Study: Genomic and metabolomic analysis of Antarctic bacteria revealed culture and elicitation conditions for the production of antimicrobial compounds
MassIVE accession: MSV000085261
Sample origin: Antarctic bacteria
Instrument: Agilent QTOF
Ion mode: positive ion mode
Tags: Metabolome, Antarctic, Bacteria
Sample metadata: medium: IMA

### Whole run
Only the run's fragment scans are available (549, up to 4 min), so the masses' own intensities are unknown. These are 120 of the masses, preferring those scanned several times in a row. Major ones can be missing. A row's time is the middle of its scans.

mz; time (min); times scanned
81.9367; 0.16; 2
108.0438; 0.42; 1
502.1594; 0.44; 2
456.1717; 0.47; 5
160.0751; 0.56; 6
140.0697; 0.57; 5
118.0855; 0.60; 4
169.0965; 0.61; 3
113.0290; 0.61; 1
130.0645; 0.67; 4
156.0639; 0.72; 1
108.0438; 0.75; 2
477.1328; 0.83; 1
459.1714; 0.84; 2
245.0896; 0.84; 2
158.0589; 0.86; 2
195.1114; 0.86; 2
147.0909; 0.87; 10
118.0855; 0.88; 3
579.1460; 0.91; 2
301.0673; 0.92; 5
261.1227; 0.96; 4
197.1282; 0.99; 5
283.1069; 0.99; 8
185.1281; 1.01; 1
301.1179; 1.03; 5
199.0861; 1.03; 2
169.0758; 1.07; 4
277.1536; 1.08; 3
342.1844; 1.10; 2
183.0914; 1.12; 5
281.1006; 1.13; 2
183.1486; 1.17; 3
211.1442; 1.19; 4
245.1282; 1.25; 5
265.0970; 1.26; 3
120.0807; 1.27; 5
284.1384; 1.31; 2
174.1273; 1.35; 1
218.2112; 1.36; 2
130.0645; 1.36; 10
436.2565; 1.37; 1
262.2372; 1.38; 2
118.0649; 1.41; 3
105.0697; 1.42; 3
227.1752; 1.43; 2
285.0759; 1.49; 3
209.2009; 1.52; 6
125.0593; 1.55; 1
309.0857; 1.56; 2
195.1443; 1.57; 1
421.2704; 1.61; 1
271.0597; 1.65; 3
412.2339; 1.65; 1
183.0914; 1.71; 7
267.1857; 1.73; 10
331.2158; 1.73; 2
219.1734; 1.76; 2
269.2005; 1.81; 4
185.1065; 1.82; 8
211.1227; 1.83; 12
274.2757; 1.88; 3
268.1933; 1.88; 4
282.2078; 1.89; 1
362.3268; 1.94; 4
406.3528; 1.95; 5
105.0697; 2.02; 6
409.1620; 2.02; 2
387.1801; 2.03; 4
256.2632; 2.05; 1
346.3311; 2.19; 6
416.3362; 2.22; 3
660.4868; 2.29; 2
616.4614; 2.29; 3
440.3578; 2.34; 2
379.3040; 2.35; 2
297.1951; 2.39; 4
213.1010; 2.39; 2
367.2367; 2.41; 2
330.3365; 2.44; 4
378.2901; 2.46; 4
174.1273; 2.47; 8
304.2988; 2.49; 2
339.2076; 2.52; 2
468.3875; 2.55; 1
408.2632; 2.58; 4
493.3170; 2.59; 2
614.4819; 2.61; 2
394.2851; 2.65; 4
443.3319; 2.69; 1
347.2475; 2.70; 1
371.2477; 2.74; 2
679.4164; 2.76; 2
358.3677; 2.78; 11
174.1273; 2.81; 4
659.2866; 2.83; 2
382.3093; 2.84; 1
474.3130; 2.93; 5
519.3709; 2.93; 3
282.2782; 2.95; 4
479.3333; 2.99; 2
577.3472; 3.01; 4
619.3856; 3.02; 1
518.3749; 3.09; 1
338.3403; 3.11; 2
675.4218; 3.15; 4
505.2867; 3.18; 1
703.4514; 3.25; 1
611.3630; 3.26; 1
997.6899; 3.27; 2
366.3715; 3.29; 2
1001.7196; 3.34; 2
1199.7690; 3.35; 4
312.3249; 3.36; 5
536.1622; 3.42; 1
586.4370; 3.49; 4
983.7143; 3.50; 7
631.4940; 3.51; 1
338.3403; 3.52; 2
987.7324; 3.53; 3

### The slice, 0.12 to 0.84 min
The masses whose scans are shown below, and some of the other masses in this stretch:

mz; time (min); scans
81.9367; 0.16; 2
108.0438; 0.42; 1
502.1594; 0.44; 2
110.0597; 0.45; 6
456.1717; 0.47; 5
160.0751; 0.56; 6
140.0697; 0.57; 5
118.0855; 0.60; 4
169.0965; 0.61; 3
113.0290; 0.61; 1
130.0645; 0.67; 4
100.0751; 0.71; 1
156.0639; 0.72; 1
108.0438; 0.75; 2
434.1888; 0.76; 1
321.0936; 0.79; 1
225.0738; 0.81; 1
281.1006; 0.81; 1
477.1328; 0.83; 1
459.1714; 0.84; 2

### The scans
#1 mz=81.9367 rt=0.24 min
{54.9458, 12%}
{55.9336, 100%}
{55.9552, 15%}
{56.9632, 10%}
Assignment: Likely inorganic or metal-containing ion. A better scan would help confirm this. Estimated probability 0.78.

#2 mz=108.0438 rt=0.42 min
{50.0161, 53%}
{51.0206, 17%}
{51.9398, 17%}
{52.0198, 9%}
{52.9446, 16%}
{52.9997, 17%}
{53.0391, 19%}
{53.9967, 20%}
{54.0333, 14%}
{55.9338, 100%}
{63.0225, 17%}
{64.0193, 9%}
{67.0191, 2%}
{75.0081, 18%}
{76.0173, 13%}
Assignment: C6H6NO+; most likely C6H5NO as [M+H]+. No structure assigned. Much of the strong signal is not assigned to this ion.

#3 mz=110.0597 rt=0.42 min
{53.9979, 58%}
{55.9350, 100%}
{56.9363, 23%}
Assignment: C6H8NO+; most likely C6H7NO as [M+H]+. No structure assigned. Much of the strong signal is not assigned to this ion.

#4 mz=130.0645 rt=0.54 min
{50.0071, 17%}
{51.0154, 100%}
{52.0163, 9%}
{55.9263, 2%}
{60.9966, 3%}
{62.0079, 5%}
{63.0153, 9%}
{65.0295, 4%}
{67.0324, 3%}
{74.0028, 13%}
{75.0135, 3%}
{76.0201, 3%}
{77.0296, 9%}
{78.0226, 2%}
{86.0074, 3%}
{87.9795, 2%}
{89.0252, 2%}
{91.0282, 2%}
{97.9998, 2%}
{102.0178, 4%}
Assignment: Tentative composition C9H8N+. Much of the strong signal is not assigned to this ion.

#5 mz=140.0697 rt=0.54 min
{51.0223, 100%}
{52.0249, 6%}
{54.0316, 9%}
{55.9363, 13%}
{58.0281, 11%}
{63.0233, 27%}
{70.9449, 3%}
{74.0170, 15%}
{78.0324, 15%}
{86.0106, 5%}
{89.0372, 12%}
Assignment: C7H10NO2+; most likely C7H9NO2 as [M+H]+. No structure assigned. Estimated probability 0.98.
Fragment ions: 51.0223 C4H3+ | 58.0281 C2H4NO+ | 63.0233 C5H3+ | 78.0324 C5H4N+
Candidates for C7H9NO2 [M+H]+, with the chance of each: Gabaculine, NC1C=CC=C(C(=O)O)C1: 29% | 2-(Hydroxymethyl)-6-methylpyridin-3-ol, Cc1ccc(O)c(CO)n1: 7% | (4-methyl-1-oxidopyridin-1-ium-3-yl)methanol, Cc1cc[n+]([O-])cc1CO: 4% | something else: 60%

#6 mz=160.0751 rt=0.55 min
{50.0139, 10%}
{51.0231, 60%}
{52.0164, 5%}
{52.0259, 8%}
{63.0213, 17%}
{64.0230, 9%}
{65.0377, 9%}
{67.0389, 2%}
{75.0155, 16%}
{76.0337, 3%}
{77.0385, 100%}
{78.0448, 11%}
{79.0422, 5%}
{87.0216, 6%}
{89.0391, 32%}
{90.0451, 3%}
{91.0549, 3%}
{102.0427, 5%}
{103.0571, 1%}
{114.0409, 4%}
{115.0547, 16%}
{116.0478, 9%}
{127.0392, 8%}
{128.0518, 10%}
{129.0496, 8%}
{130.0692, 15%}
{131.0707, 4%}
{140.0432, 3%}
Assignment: The ion is C10H10NO+. Estimated probability 1.00.
Fragment ions: 51.0231 C4H3+ | 52.0164 C3H2N+ | 63.0213 C5H3+ | 65.0377 C5H5+ | 77.0385 C6H5+ | 89.0391 C7H5+ | 115.0547 C9H7+ | 116.0478 C8H6N+

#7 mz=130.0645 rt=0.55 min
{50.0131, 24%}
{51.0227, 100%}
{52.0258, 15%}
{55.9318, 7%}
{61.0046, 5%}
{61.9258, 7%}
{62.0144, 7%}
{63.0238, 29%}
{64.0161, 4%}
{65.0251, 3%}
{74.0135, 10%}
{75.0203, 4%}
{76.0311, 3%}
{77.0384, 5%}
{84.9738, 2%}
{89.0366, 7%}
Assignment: The ion is C9H8N+. Estimated probability 0.99. Likely class: Quinolines and derivatives.
Fragment ions: 51.0227 C4H3+ | 63.0238 C5H3+ | 77.0384 C6H5+

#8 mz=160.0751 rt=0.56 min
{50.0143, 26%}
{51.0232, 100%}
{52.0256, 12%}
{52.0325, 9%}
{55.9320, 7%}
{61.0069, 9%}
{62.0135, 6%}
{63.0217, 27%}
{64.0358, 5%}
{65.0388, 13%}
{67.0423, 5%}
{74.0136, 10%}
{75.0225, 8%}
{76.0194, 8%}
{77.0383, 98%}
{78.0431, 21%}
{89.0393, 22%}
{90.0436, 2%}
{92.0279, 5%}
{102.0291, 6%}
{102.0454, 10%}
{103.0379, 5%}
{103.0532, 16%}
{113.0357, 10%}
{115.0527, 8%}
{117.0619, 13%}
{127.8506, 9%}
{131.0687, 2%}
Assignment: The ion is C10H10NO+. Estimated probability 1.00.
Fragment ions: 51.0232 C4H3+ | 63.0217 C5H3+ | 65.0388 C5H5+ | 77.0383 C6H5+ | 89.0393 C7H5+ | 103.0532 C8H7+ | 115.0527 C9H7+

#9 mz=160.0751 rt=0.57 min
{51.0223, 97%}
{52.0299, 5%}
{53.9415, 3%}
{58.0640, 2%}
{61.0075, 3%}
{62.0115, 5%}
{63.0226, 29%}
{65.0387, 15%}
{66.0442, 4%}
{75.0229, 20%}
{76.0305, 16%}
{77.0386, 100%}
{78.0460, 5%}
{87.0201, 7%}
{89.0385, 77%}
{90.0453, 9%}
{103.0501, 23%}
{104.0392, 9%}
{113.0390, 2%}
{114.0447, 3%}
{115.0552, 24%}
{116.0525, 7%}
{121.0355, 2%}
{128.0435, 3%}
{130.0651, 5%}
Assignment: The ion is C10H10NO+. Estimated probability 1.00.
Fragment ions: 51.0223 C4H3+ | 63.0226 C5H3+ | 65.0387 C5H5+ | 77.0386 C6H5+ | 89.0385 C7H5+ | 115.0552 C9H7+ | 130.0651 C9H8N+

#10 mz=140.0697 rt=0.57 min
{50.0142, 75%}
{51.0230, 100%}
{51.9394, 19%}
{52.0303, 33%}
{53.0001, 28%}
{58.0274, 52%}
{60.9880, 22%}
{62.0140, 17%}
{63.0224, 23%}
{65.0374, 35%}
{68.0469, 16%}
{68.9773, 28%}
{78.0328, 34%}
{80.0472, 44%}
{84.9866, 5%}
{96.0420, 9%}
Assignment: C7H10NO2+; most likely C7H9NO2 as [M+H]+. No structure assigned. Estimated probability 0.98.
Fragment ions: 51.0230 C4H3+ | 58.0274 C2H4NO+ | 63.0224 C5H3+ | 65.0374 C5H5+ | 78.0328 C5H4N+

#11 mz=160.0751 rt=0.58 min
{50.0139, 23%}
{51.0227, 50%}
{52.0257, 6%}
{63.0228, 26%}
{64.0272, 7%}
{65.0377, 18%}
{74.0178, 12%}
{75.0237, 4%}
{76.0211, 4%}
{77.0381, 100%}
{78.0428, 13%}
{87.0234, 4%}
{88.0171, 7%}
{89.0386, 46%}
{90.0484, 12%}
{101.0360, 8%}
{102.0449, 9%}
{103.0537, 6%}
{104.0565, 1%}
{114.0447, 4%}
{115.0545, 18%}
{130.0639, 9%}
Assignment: The ion is C10H10NO+. Estimated probability 1.00.
Fragment ions: 51.0227 C4H3+ | 63.0228 C5H3+ | 65.0377 C5H5+ | 77.0381 C6H5+ | 89.0386 C7H5+ | 103.0537 C8H7+ | 115.0545 C9H7+ | 130.0639 C9H8N+

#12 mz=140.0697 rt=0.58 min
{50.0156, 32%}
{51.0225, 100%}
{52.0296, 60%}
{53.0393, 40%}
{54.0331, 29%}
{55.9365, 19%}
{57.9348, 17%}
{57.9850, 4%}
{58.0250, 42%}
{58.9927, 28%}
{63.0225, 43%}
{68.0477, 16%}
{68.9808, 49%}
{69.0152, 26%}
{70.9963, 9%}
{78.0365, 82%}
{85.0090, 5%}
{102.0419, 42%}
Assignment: C7H10NO2+; most likely C7H9NO2 as [M+H]+. No structure assigned. Estimated probability 0.88.
Fragment ions: 51.0225 C4H3+ | 53.0393 C4H5+ | 54.0331 C3H4N+ | 63.0225 C5H3+ | 68.0477 C4H6N+

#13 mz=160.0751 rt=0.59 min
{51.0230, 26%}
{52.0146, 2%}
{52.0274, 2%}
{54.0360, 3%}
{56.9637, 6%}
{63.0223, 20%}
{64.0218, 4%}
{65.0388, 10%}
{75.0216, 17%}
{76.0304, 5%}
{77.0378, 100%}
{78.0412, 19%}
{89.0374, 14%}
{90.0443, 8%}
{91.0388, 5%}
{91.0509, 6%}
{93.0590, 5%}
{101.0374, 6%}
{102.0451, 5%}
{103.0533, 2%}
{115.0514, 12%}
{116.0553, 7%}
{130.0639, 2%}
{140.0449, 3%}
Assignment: The ion is C10H10NO+. Estimated probability 1.00.
Fragment ions: 51.0230 C4H3+ | 63.0223 C5H3+ | 65.0388 C5H5+ | 77.0378 C6H5+ | 89.0374 C7H5+ | 101.0374 C8H5+

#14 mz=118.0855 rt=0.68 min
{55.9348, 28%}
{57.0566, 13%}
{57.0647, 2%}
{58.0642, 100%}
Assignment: The ion is C5H12NO2+. Estimated probability 1.00. Likely class: Carboxylic acids and derivatives.
Fragment ions: 58.0642 C3H8N+

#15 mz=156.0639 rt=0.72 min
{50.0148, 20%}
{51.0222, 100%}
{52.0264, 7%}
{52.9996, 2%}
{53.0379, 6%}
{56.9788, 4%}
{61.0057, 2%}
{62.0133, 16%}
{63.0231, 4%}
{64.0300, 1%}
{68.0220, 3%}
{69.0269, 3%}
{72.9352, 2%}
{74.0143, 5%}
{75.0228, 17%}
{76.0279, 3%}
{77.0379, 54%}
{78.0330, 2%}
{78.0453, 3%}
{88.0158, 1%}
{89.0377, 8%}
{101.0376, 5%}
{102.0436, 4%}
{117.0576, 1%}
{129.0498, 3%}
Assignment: Tentative composition C7H10NO3+. Estimated probability 0.78.
Fragment ions: 51.0222 C4H3+ | 53.0379 C4H5+ | 63.0231 C5H3+ | 77.0379 C6H5+

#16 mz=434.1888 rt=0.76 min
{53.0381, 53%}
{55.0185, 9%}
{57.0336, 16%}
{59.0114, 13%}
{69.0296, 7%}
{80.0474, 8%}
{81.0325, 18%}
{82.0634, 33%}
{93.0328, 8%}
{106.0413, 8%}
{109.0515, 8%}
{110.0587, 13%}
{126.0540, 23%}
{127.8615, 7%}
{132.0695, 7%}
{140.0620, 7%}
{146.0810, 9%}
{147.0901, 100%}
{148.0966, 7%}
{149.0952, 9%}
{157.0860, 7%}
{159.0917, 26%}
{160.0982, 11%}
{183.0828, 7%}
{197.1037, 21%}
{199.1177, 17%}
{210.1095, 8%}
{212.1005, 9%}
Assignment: Low-mass fragments fit 59.0114 C2H3O2+, 57.0336 C3H5O+, 55.0185 C3H3O+.

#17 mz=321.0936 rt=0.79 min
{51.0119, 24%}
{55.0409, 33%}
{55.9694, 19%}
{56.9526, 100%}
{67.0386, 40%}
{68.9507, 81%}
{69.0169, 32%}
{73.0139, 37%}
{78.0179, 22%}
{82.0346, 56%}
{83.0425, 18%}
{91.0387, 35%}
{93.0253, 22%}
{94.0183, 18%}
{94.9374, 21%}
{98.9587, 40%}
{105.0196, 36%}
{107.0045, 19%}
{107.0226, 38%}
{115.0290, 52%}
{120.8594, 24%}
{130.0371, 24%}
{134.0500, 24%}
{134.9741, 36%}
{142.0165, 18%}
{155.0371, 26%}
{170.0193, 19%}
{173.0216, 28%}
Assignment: Low-mass fragments fit 91.0387 C3H7O3+.

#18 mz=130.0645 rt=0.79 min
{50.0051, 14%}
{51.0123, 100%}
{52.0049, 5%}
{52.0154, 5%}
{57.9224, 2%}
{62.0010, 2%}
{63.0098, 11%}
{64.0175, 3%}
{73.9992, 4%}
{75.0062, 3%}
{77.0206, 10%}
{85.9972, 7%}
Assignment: Tentative composition C9H8N+. Much of the strong signal is not assigned to this ion.

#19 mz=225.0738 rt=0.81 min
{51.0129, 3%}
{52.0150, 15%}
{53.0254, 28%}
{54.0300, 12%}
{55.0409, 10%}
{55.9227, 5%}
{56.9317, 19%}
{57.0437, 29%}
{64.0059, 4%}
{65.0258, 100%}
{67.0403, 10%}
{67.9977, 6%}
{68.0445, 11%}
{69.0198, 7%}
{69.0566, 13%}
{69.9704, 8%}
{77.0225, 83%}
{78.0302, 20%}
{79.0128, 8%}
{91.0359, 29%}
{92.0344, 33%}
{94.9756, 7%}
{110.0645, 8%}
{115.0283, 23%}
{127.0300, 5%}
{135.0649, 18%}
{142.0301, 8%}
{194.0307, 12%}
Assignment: Losses from the precursor: CH5N to 194.0307. Low-mass fragments fit 77.0225 C2H5O3+, 57.0437 C2H5N2+.

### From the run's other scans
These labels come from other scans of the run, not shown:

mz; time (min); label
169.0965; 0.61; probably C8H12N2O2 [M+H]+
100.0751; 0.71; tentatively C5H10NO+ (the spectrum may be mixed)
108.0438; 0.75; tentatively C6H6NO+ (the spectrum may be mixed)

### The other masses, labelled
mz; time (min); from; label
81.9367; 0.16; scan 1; probably an inorganic or metal-containing ion
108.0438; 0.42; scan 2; probably C6H5NO [M+H]+ (the spectrum may be mixed)
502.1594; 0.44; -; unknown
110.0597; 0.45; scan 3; probably C6H7NO [M+H]+ (the spectrum may be mixed)
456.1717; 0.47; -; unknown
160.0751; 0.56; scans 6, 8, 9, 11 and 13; C10H10NO+
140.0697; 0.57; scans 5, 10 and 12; probably C7H9NO2 [M+H]+
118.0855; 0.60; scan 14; C5H12NO2+
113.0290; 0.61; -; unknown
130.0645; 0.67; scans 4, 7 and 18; tentatively C9H8N+ (the spectrum may be mixed)
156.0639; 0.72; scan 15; tentatively C7H10NO3+
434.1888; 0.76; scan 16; unknown
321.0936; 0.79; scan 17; unknown
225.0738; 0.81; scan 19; unknown
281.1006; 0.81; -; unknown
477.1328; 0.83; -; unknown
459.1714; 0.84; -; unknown